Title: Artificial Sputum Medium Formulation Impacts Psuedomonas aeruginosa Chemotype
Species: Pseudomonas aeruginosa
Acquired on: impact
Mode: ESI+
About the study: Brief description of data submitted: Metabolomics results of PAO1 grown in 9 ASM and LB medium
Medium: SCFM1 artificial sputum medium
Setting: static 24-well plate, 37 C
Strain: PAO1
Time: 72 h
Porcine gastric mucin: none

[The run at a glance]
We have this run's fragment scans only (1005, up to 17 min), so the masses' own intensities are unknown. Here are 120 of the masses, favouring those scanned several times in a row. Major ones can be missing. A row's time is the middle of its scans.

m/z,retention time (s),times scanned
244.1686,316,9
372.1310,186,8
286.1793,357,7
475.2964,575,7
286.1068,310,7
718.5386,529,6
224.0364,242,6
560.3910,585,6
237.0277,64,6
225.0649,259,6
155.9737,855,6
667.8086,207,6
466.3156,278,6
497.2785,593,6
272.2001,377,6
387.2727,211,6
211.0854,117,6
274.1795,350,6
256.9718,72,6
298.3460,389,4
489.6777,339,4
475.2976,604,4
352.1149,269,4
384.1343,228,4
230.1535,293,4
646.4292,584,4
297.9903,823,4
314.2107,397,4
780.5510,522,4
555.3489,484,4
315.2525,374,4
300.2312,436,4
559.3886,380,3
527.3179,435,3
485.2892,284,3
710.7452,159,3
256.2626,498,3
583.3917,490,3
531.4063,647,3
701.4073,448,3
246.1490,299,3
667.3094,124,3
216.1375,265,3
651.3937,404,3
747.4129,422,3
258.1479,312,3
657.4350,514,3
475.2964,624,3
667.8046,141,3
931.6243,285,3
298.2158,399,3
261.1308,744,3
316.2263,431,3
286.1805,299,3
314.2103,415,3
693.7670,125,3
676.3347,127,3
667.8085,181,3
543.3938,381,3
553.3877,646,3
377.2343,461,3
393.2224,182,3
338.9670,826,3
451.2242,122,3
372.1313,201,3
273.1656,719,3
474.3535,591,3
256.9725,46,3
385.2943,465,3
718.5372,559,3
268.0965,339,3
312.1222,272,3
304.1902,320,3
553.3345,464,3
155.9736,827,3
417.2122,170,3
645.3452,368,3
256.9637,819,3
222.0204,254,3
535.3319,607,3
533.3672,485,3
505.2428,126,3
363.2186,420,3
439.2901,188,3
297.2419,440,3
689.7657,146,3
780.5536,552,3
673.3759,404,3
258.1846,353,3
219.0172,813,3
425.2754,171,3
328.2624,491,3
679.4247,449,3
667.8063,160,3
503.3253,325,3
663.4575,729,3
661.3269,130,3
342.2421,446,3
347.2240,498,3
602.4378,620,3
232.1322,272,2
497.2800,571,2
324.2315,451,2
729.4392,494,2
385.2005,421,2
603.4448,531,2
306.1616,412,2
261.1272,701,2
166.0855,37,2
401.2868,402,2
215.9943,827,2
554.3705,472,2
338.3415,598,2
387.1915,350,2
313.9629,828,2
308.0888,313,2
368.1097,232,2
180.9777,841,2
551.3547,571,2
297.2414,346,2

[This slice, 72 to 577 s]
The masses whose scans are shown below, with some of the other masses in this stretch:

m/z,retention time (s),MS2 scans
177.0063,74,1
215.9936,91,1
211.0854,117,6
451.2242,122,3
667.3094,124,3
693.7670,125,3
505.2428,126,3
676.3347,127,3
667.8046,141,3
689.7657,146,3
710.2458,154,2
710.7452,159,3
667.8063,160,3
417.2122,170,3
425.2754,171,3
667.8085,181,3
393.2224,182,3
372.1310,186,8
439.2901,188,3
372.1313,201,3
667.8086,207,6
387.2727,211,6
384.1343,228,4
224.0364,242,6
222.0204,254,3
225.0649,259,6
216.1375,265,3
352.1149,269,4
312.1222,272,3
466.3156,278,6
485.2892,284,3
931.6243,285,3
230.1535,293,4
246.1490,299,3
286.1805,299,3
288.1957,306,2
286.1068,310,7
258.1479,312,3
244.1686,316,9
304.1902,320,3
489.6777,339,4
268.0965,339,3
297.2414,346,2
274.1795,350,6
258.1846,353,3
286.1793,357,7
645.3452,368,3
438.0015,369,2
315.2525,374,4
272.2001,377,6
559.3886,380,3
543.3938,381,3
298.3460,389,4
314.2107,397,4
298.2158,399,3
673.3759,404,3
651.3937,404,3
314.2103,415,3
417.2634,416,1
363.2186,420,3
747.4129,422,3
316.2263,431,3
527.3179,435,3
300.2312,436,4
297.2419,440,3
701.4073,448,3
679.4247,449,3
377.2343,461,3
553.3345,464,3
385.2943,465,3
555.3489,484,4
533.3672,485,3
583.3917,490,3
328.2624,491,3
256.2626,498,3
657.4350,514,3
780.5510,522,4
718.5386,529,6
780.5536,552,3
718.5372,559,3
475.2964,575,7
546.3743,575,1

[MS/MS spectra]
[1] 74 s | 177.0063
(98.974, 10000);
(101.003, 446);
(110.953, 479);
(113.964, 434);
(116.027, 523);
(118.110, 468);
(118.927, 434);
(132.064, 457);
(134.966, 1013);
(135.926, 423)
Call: Likely inorganic or metal-containing ion. A better scan would help confirm this. (p = 0.78)

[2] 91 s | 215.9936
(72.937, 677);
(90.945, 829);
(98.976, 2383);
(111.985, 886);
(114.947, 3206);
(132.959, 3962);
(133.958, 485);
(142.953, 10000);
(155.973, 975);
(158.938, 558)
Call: Likely inorganic or metal-containing ion. (p = 0.80)

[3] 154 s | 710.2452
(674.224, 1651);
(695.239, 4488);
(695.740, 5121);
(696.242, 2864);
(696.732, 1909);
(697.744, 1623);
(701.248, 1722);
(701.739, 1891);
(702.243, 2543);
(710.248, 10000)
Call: Mass differences fit 2 H2O to 674.224. No formula scored well. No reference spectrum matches.

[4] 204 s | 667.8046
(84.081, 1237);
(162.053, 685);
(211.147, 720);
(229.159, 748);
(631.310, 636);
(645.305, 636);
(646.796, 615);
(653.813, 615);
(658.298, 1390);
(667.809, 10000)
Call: Small ions: 84.081 C5H10N+. Often a marker: 84.081 (lysine or pipecolate immonium); isomers are possible. No formula scored well. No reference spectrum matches.

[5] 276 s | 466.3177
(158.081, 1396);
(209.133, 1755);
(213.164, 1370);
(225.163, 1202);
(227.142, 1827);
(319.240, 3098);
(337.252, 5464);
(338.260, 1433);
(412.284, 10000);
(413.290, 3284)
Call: Formula C26H43NO6, ion [M+H]+. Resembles glycocholic acid (CC(CCC(=O)NCC(=O)O)C1CCC2C3C(O)CC4CC(O)CCC4(C)C3CC(O)C12C) but not peak for peak; possibly an isomer. Alternative with the same formula: glycohyocholic acid (CC(CCC(=O)NCC(=O)O)C1CCC2C3C(O)C(O)C4CC(O)CCC4(C)C3CCC12C). Class: Lipids and lipid-like molecules > Steroids and steroid derivatives.
Peak formulas, by exact mass:
412.284 = C26H38NO3+ (loss of 3 H2O)
337.252 = C24H33O+
319.240 = C24H31+
227.142 = C16H19O+
225.163 = C17H21+
213.164 = C16H21+
158.081 = C7H12NO3+

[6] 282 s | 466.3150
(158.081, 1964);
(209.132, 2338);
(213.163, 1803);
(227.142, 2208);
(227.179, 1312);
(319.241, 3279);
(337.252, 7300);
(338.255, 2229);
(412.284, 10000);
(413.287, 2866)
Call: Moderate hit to glycocholic acid, CC(CCC(=O)NCC(=O)O)C1CCC2C3C(O)CC4CC(O)CCC4(C)C3CC(O)C12C; C26H43NO6 as [M+H]+. The formula is firmer than the structure. Compound class: Lipids and lipid-like molecules / Steroids and steroid derivatives.
Peak formulas, by exact mass:
412.284 = C26H38NO3+ (loss of 3 H2O)
337.252 = C24H33O+
319.241 = C24H31+
227.179 = C17H23+
227.142 = C16H19O+
213.163 = C16H21+
209.132 = C16H17+
158.081 = C7H12NO3+

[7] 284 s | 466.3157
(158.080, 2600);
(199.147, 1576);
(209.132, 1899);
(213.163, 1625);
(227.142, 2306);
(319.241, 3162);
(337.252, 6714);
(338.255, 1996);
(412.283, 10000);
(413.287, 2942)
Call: Level 3: C26H43NO6 | [M+H]+ | glycocholic acid or isomer | CC(CCC(=O)NCC(=O)O)C1CCC2C3C(O)CC4CC(O)CCC4(C)C3CC(O)C12C Ambiguous: glycohyocholic acid (CC(CCC(=O)NCC(=O)O)C1CCC2C3C(O)C(O)C4CC(O)CCC4(C)C3CCC12C) fits too. (Steroids and steroid derivatives).
Peak formulas, by exact mass:
412.283 = C26H38NO3+ (loss of 3 H2O)
337.252 = C24H33O+
319.241 = C24H31+
227.142 = C16H19O+
213.163 = C16H21+
209.132 = C16H17+
199.147 = C15H19+
158.080 = C7H12NO3+

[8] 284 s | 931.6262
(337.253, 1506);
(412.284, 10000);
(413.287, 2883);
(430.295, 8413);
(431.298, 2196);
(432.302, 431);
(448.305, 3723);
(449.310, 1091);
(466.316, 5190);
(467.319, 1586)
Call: Composition C52H87N2O12+; not identified further. (p = 1.00). Likely class: Steroids and steroid derivatives.
Peak formulas, by exact mass:
448.305 = C26H42NO5+
430.295 = C26H40NO4+
412.284 = C26H38NO3+
337.253 = C24H33O+

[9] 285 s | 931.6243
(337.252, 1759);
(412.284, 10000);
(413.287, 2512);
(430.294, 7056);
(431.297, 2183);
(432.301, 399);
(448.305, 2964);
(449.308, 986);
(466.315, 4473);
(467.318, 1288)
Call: Composition C52H87N2O12+; not identified further. (p = 1.00). Likely class: Steroids and steroid derivatives.
Peak formulas, by exact mass:
466.315 = C26H44NO6+
448.305 = C26H42NO5+
430.294 = C26H40NO4+
412.284 = C26H38NO3+
337.252 = C24H33O+

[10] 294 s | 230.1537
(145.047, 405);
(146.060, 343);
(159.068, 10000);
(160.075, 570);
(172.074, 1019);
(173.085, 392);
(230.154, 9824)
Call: Ion C15H20NO+, likely [M+H]+ of C15H19NO; structure open. (p = 0.97). Likely class: Quinolines and derivatives.
Peak formulas, by exact mass:
230.154 = precursor
172.074 = C11H10NO+ (loss of C4H10)
160.075 = C10H10NO+ (loss of C5H10)
Ranked candidates for C15H19NO [M+H]+:
2-hexyl-1H-quinolin-4-one, CCCCCCc1cc(=O)c2ccccc2[nH]1 (in silico), p=0.19
2-(2,3-dimethylbutyl)quinoline-4-one, CC(C)C(C)Cc1cc(=O)c2ccccc2[nH]1, p=0.07
other, p=0.74

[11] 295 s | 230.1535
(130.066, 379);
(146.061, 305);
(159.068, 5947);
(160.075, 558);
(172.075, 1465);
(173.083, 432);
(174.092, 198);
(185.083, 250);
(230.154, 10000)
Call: Ion C15H20NO+, likely [M+H]+ of C15H19NO; structure open. (p = 0.97). Likely class: Quinolines and derivatives.
Peak formulas, by exact mass:
230.154 = precursor
172.075 = C11H10NO+ (loss of C4H10)
160.075 = C10H10NO+ (loss of C5H10)
130.066 = C9H8N+
Ranked candidates for C15H19NO [M+H]+:
2-hexyl-1H-quinolin-4-one, CCCCCCc1cc(=O)c2ccccc2[nH]1 (in silico), p=0.19
2-(2,3-dimethylbutyl)quinoline-4-one, CC(C)C(C)Cc1cc(=O)c2ccccc2[nH]1, p=0.07
other, p=0.74

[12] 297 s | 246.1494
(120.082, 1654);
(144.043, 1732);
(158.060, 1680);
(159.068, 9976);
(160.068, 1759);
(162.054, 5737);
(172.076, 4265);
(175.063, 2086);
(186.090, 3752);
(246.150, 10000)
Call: Ion C15H20NO2+, likely [M+H]+ of C15H19NO2; structure open. (p = 0.96). Likely class: Quinolines and derivatives.
Peak formulas, by exact mass:
246.150 = precursor
186.090 = C12H12NO+ (loss of C3H8O)
172.076 = C11H10NO+ (loss of C4H10O)
162.054 = C9H8NO2+ (loss of C6H12)
158.060 = C10H8NO+ (loss of C5H12O)
144.043 = C9H6NO+
Ranked candidates for C15H19NO2 [M+H]+:
2-hexyl-1-hydroxyquinolin-4-one, CCCCCCc1cc(=O)c2ccccc2n1O, p=0.47
other, p=0.53

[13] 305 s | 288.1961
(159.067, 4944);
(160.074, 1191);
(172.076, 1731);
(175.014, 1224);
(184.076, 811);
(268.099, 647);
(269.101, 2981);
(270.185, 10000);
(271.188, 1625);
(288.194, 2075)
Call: Composition C18H26NO2+; not identified further. (p = 1.00). Likely class: Quinolines and derivatives.
Peak formulas, by exact mass:
288.194 = precursor
270.185 = C18H24NO+ (loss of H2O)
172.076 = C11H10NO+
160.074 = C10H10NO+

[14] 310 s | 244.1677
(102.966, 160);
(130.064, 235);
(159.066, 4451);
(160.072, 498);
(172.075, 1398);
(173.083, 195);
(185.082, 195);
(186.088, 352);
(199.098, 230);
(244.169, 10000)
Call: C16H21NO, seen as [M+H]+; assigned to HHQ, CCCCCCCc1cc(=O)c2ccccc2[nH]1. (p = 0.97). Likely class: Quinolines and derivatives.
Peak formulas, by exact mass:
244.169 = precursor
172.075 = C11H10NO+ (piece *CCc1cc(=O)c2ccccc2[nH]1)
130.064 = C9H8N+
Ranked candidates for C16H21NO [M+H]+:
HHQ, CCCCCCCc1cc(=O)c2ccccc2[nH]1, p=0.97
other, p=0.03

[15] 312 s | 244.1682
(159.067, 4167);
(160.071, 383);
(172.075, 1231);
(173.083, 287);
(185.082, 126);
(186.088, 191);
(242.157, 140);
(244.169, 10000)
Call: C16H21NO, seen as [M+H]+; assigned to HHQ, CCCCCCCc1cc(=O)c2ccccc2[nH]1. (p = 0.98). Likely class: Quinolines and derivatives.
Peak formulas, by exact mass:
244.169 = precursor
172.075 = C11H10NO+ (piece *CCc1cc(=O)c2ccccc2[nH]1)
Ranked candidates for C16H21NO [M+H]+:
HHQ, CCCCCCCc1cc(=O)c2ccccc2[nH]1, p=0.98
other, p=0.02

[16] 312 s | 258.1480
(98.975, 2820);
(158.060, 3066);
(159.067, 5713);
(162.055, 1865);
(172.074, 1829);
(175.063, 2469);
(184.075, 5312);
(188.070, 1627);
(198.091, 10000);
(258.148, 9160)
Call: C16H20NO2+ fits the precursor's mass; [M+H]+ of C16H19NO2. Structure not assigned.
Peak formulas, by exact mass:
258.148 = precursor
198.091 = C13H12NO+ (loss of C3H8O)
188.070 = C11H10NO2+ (loss of C5H10)
184.075 = C12H10NO+ (loss of C4H10O)
172.074 = C11H10NO+ (loss of C5H10O)
162.055 = C9H8NO2+ (loss of C7H12)
158.060 = C10H8NO+

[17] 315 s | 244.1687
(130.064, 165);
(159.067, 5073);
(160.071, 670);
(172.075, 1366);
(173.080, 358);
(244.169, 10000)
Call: C16H21NO, seen as [M+H]+; assigned to HHQ, CCCCCCCc1cc(=O)c2ccccc2[nH]1. (p = 1.00). Likely class: Quinolines and derivatives.
Peak formulas, by exact mass:
244.169 = precursor
172.075 = C11H10NO+ (piece *CCc1cc(=O)c2ccccc2[nH]1)
Ranked candidates for C16H21NO [M+H]+:
HHQ, CCCCCCCc1cc(=O)c2ccccc2[nH]1, p=1.00
other, p=0.00

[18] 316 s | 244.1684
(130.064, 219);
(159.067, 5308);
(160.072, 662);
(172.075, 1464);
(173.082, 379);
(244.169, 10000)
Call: C16H21NO, seen as [M+H]+; assigned to HHQ, CCCCCCCc1cc(=O)c2ccccc2[nH]1. (p = 1.00). Likely class: Quinolines and derivatives.
Peak formulas, by exact mass:
244.169 = precursor
172.075 = C11H10NO+ (piece *CCc1cc(=O)c2ccccc2[nH]1)
130.064 = C9H8N+
Ranked candidates for C16H21NO [M+H]+:
HHQ, CCCCCCCc1cc(=O)c2ccccc2[nH]1, p=1.00
other, p=0.00

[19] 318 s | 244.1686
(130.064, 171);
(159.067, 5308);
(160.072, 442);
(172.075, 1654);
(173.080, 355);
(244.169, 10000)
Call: C16H21NO, seen as [M+H]+; assigned to HHQ, CCCCCCCc1cc(=O)c2ccccc2[nH]1. (p = 1.00). Likely class: Quinolines and derivatives.
Peak formulas, by exact mass:
244.169 = precursor
172.075 = C11H10NO+ (piece *CCc1cc(=O)c2ccccc2[nH]1)
Ranked candidates for C16H21NO [M+H]+:
HHQ, CCCCCCCc1cc(=O)c2ccccc2[nH]1, p=1.00
other, p=0.00

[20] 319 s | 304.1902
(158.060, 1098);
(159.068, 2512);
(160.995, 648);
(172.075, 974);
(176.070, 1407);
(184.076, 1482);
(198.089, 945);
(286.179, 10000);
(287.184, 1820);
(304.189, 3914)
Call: Composition C18H26NO3+; not identified further. (p = 0.91).
Peak formulas, by exact mass:
304.189 = precursor
286.179 = C18H24NO2+ (loss of H2O)
176.070 = C10H10NO2+
172.075 = C11H10NO+
158.060 = C10H8NO+

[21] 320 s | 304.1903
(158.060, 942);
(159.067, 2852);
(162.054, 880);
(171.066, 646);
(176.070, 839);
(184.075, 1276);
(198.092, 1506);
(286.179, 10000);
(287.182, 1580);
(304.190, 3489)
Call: Composition C18H26NO3+; not identified further. (p = 0.97). Likely class: Quinolines and derivatives.
Peak formulas, by exact mass:
304.190 = precursor
286.179 = C18H24NO2+ (loss of H2O)
176.070 = C10H10NO2+
162.054 = C9H8NO2+
158.060 = C10H8NO+

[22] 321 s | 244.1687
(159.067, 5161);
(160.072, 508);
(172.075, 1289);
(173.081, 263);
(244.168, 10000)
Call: C16H21NO, seen as [M+H]+; assigned to HHQ, CCCCCCCc1cc(=O)c2ccccc2[nH]1. (p = 1.00). Likely class: Quinolines and derivatives.
Peak formulas, by exact mass:
244.168 = precursor
172.075 = C11H10NO+ (piece *CCc1cc(=O)c2ccccc2[nH]1)
Ranked candidates for C16H21NO [M+H]+:
HHQ, CCCCCCCc1cc(=O)c2ccccc2[nH]1, p=1.00
other, p=0.00

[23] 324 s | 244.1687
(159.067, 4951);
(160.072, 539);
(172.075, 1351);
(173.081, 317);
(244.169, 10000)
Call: C16H21NO, seen as [M+H]+; assigned to HHQ, CCCCCCCc1cc(=O)c2ccccc2[nH]1. (p = 1.00). Likely class: Quinolines and derivatives.
Peak formulas, by exact mass:
244.169 = precursor
172.075 = C11H10NO+ (piece *CCc1cc(=O)c2ccccc2[nH]1)
Ranked candidates for C16H21NO [M+H]+:
HHQ, CCCCCCCc1cc(=O)c2ccccc2[nH]1, p=1.00
other, p=0.00

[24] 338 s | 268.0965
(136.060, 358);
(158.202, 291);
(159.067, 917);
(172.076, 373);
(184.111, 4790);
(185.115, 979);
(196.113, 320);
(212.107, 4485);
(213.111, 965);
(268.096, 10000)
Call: Composition C16H14NO3+; not identified further. (p = 0.99). Likely class: Coumarins and derivatives.
Peak formulas, by exact mass:
268.096 = precursor
212.107 = C14H14NO+ (loss of C2O2)
184.111 = C13H14N+ (loss of C3O3)
172.076 = C11H10NO+ (loss of C5H4O2)

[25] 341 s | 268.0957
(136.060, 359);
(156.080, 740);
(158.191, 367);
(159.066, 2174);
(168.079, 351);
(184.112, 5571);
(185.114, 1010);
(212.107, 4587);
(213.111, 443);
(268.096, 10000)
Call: Composition C16H14NO3+; not identified further. (p = 1.00).
Peak formulas, by exact mass:
268.096 = precursor
212.107 = C14H14NO+ (loss of C2O2)
184.112 = C13H14N+ (loss of C3O3)
168.079 = C12H10N+
156.080 = C11H10N+

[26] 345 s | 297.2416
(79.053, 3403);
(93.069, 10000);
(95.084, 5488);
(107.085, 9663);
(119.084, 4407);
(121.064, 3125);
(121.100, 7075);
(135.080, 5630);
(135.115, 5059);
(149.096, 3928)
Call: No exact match. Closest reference: FA 18:3 ([M+H]+ 279.2319), shifted by +18.0106 (+H2O). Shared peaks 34, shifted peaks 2. Ion formula C18H33O3+. The formula is firmer than the structure.
Peak formulas, by exact mass:
149.096 = C10H13O+
135.115 = C10H15+
135.080 = C9H11O+
121.100 = C9H13+
119.084 = C9H11+
107.085 = C8H11+
95.084 = C7H11+
93.069 = C7H9+
79.053 = C6H7+

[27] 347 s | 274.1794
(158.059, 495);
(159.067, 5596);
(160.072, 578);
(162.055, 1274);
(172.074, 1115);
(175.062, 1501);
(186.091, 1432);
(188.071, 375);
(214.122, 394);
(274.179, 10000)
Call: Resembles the [M+H]+ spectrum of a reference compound (CCCCCC=CCc1c(C)c(O)c2ccccc2[n+]1[O-], m/z 286.1802); the precursor differs by -C. 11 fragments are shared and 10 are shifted. Formula C17H23NO2, [M+H]+. Treat the relationship as a lead only.
Peak formulas, by exact mass:
274.179 = precursor
214.122 = C14H16NO+ (loss of C3H8O)
188.071 = C11H10NO2+ (loss of C6H14)
186.091 = C12H12NO+ (loss of C5H12O)
172.074 = C11H10NO+
162.055 = C9H8NO2+
158.059 = C10H8NO+

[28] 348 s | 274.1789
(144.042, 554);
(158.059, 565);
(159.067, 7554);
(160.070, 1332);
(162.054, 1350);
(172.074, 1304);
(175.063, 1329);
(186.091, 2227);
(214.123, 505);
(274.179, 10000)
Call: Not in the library, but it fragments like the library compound (CCCCCC=CCc1c(C)c(O)c2ccccc2[n+]1[O-]) offset by -12.0000 = -C. 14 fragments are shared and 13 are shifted. Formula C17H23NO2, [M+H]+. The scaffold is a hypothesis.
Peak formulas, by exact mass:
274.179 = precursor
214.123 = C14H16NO+ (loss of C3H8O)
186.091 = C12H12NO+ (loss of C5H12O)
172.074 = C11H10NO+
162.054 = C9H8NO2+
158.059 = C10H8NO+

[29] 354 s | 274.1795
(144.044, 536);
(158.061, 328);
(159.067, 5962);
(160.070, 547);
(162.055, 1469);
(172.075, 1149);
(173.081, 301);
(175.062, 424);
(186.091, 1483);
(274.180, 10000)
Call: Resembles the [M+H]+ spectrum of 2-Nonylquinolin-4(1h)-One (CCCCCCCCCc1cc(=O)c2ccccc2[nH]1, m/z 272.2009); the precursor differs by +O -CH2. 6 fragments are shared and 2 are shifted. So [M+H]+ of C17H23NO2. The formula is firmer than the structure.
Peak formulas, by exact mass:
274.180 = precursor
186.091 = C12H12NO+ (loss of C5H12O)
172.075 = C11H10NO+
162.055 = C9H8NO2+

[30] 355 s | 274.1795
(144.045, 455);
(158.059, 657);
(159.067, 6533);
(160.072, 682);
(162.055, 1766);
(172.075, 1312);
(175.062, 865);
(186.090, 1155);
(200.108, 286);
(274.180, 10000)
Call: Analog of 2-Nonylquinolin-4(1h)-One (CCCCCCCCCc1cc(=O)c2ccccc2[nH]1); mass difference +1.9793, +O -CH2. (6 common, 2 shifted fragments) So [M+H]+ of C17H23NO2. Treat the relationship as a lead only.
Peak formulas, by exact mass:
274.180 = precursor
186.090 = C12H12NO+ (loss of C5H12O)
172.075 = C11H10NO+
162.055 = C9H8NO2+
158.059 = C10H8NO+

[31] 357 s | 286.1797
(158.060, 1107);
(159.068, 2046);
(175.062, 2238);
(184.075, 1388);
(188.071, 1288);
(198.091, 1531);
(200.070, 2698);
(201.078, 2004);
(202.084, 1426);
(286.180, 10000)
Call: Formula C18H23NO2 ([M+H]+), rings plus double bonds: 8. No structure assigned.
Peak formulas, by exact mass:
286.180 = precursor
202.084 = C12H12NO2+ (loss of C6H12)
200.070 = C12H10NO2+ (loss of C6H14)
198.091 = C13H12NO+ (loss of C5H12O)
188.071 = C11H10NO2+ (loss of C7H14)
184.075 = C12H10NO+
158.060 = C10H8NO+

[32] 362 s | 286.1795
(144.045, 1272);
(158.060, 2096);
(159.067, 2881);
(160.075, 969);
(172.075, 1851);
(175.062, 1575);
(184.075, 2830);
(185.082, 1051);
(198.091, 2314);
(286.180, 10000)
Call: Level 2: C18H23NO2 | [M+H]+ | c1(O)c(C)c(CC=CCCCCC)[n+]([O-])c2ccccc12.
Peak formulas, by exact mass:
286.180 = precursor
198.091 = C13H12NO+ (loss of C5H12O)
184.075 = C12H10NO+
172.075 = C11H10NO+
160.075 = C10H10NO+
158.060 = C10H8NO+
144.045 = C9H6NO+

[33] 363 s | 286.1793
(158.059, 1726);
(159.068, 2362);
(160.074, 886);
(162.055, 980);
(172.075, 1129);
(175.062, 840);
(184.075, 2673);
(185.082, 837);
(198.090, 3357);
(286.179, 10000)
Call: Level 2: C18H23NO2 | [M+H]+ | CCCCCC=CCc1c(C)c(O)c2ccccc2[n+]1[O-].
Peak formulas, by exact mass:
286.179 = precursor
198.090 = C13H12NO+ (loss of C5H12O)
184.075 = C12H10NO+
172.075 = C11H10NO+
162.055 = C9H8NO2+
160.074 = C10H10NO+
158.059 = C10H8NO+

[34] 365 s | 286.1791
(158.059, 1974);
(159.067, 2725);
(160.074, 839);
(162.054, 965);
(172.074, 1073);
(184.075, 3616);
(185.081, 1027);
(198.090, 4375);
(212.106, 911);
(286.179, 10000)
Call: Level 2: C18H23NO2 | [M+H]+ | CCCCCC=CCc1c(C)c(O)c2ccccc2[n+]1[O-].
Peak formulas, by exact mass:
286.179 = precursor
212.106 = C14H14NO+ (loss of C4H10O)
198.090 = C13H12NO+ (loss of C5H12O)
172.074 = C11H10NO+
162.054 = C9H8NO2+
160.074 = C10H10NO+
158.059 = C10H8NO+

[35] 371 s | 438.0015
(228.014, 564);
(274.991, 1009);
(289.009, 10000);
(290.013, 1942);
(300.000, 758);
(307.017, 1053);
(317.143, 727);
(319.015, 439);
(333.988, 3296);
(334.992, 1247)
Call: No formula scored well. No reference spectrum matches.

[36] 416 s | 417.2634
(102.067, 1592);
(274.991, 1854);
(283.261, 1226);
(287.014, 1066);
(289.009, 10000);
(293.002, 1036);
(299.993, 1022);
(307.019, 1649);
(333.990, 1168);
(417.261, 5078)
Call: No formula scored well. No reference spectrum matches.

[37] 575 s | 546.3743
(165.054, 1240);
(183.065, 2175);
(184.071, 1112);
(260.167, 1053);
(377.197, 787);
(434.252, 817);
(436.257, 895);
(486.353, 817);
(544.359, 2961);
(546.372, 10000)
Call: Mass differences fit C2H4O2 to 486.353. No formula scored well. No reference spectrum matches.

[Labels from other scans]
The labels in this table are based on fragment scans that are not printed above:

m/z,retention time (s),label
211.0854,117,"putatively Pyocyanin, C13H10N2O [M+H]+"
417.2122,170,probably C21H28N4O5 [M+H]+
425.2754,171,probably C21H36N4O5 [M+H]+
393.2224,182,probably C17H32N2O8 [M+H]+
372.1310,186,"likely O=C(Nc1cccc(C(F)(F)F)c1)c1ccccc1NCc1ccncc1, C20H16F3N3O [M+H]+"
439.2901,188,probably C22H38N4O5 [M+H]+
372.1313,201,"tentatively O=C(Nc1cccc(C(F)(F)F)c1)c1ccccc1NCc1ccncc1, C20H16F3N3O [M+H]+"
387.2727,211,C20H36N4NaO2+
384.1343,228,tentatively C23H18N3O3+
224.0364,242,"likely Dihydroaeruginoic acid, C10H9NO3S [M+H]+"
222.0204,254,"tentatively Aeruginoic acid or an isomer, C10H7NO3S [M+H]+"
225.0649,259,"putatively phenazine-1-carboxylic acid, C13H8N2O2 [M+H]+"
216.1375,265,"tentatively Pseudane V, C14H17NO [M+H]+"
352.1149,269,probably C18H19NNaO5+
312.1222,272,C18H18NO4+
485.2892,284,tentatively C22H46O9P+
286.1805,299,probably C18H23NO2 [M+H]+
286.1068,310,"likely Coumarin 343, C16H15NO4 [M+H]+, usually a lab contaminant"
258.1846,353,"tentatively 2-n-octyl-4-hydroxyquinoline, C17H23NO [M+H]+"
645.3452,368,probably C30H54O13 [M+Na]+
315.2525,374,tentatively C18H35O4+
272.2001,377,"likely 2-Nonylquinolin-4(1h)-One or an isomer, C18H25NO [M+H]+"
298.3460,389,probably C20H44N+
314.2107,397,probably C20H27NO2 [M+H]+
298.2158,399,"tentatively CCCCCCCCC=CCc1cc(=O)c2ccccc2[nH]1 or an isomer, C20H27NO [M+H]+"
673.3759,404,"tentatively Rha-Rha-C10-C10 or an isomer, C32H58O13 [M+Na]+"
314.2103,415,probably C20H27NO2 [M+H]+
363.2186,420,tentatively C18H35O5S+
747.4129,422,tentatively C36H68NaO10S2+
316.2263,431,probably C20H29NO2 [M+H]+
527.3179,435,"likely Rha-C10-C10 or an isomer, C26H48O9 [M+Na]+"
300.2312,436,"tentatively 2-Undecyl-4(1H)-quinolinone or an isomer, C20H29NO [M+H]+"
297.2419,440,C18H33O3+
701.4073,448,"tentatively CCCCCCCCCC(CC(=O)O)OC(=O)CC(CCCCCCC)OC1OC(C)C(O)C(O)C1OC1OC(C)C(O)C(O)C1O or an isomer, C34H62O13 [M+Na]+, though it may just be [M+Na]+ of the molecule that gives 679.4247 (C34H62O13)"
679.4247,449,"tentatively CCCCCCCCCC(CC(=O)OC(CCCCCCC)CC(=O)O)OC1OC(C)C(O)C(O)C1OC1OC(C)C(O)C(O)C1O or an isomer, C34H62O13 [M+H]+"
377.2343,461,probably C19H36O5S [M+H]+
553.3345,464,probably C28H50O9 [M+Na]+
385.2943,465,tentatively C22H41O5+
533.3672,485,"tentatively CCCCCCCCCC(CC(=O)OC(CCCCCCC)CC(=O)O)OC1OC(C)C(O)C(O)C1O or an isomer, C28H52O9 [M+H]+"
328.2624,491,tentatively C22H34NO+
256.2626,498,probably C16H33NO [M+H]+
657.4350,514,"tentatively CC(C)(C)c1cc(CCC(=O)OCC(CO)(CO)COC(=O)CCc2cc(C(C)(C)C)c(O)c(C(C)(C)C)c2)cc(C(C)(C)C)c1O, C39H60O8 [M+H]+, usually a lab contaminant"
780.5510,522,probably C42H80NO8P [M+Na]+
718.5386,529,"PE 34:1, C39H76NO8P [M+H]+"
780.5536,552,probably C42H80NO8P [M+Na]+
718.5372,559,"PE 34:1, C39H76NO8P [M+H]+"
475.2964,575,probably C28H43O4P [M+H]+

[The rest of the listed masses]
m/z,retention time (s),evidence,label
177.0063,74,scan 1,probably an inorganic or metal-containing ion
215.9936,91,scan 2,probably an inorganic or metal-containing ion
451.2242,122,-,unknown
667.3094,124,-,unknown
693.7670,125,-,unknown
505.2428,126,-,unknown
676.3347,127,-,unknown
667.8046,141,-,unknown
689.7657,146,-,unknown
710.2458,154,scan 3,unknown
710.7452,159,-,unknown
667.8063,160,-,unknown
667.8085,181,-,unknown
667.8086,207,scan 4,unknown
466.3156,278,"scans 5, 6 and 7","tentatively glycocholic acid or an isomer, C26H43NO6 [M+H]+"
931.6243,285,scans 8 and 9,C52H87N2O12+
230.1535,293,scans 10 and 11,probably C15H19NO [M+H]+
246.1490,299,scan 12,probably C15H19NO2 [M+H]+
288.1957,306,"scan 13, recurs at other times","C18H26NO2+ (perhaps background, or a peak's tail)"
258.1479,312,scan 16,probably C16H19NO2 [M+H]+
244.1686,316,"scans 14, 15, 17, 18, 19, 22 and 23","HHQ, C16H21NO [M+H]+"
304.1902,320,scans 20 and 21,C18H26NO3+
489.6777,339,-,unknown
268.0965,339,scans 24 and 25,C16H14NO3+
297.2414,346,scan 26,C18H33O3+
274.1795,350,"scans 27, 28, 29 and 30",probably C17H23NO2 [M+H]+
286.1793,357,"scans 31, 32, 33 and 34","putatively CCCCCC=CCc1c(C)c(O)c2ccccc2[n+]1[O-], C18H23NO2 [M+H]+"
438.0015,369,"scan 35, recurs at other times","unknown (perhaps background, or a peak's tail)"
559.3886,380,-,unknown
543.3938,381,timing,probably [2M+H]+ of the molecule that gives 272.2001 (likely 2-Nonylquinolin-4(1h)-One or an isomer)
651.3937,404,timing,probably [M+H]+ of the molecule that gives 673.3759 (tentatively Rha-Rha-C10-C10 or an isomer)
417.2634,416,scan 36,unknown
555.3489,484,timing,probably [M+Na]+ of the molecule that gives 533.3672 (C28H52O9)
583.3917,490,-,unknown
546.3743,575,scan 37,unknown

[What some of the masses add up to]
- At 377 s, 2 masses probably come from one molecule, likely 2-Nonylquinolin-4(1h)-One or an isomer (C18H25NO): 272.2001 [M+H]+ and 543.3938 [2M+H]+.
- At 404 s, 2 masses probably come from one molecule, tentatively Rha-Rha-C10-C10 or an isomer (C32H58O13): 673.3759 [M+Na]+ and 651.3937 [M+H]+.
- At 485 s, 2 masses probably come from one molecule, tentatively CCCCCCCCCC(CC(=O)OC(CCCCCCC)CC(=O)O)OC1OC(C)C(O)C(O)C1O or an isomer (C28H52O9): 533.3672 [M+H]+ and 555.3489 [M+Na]+.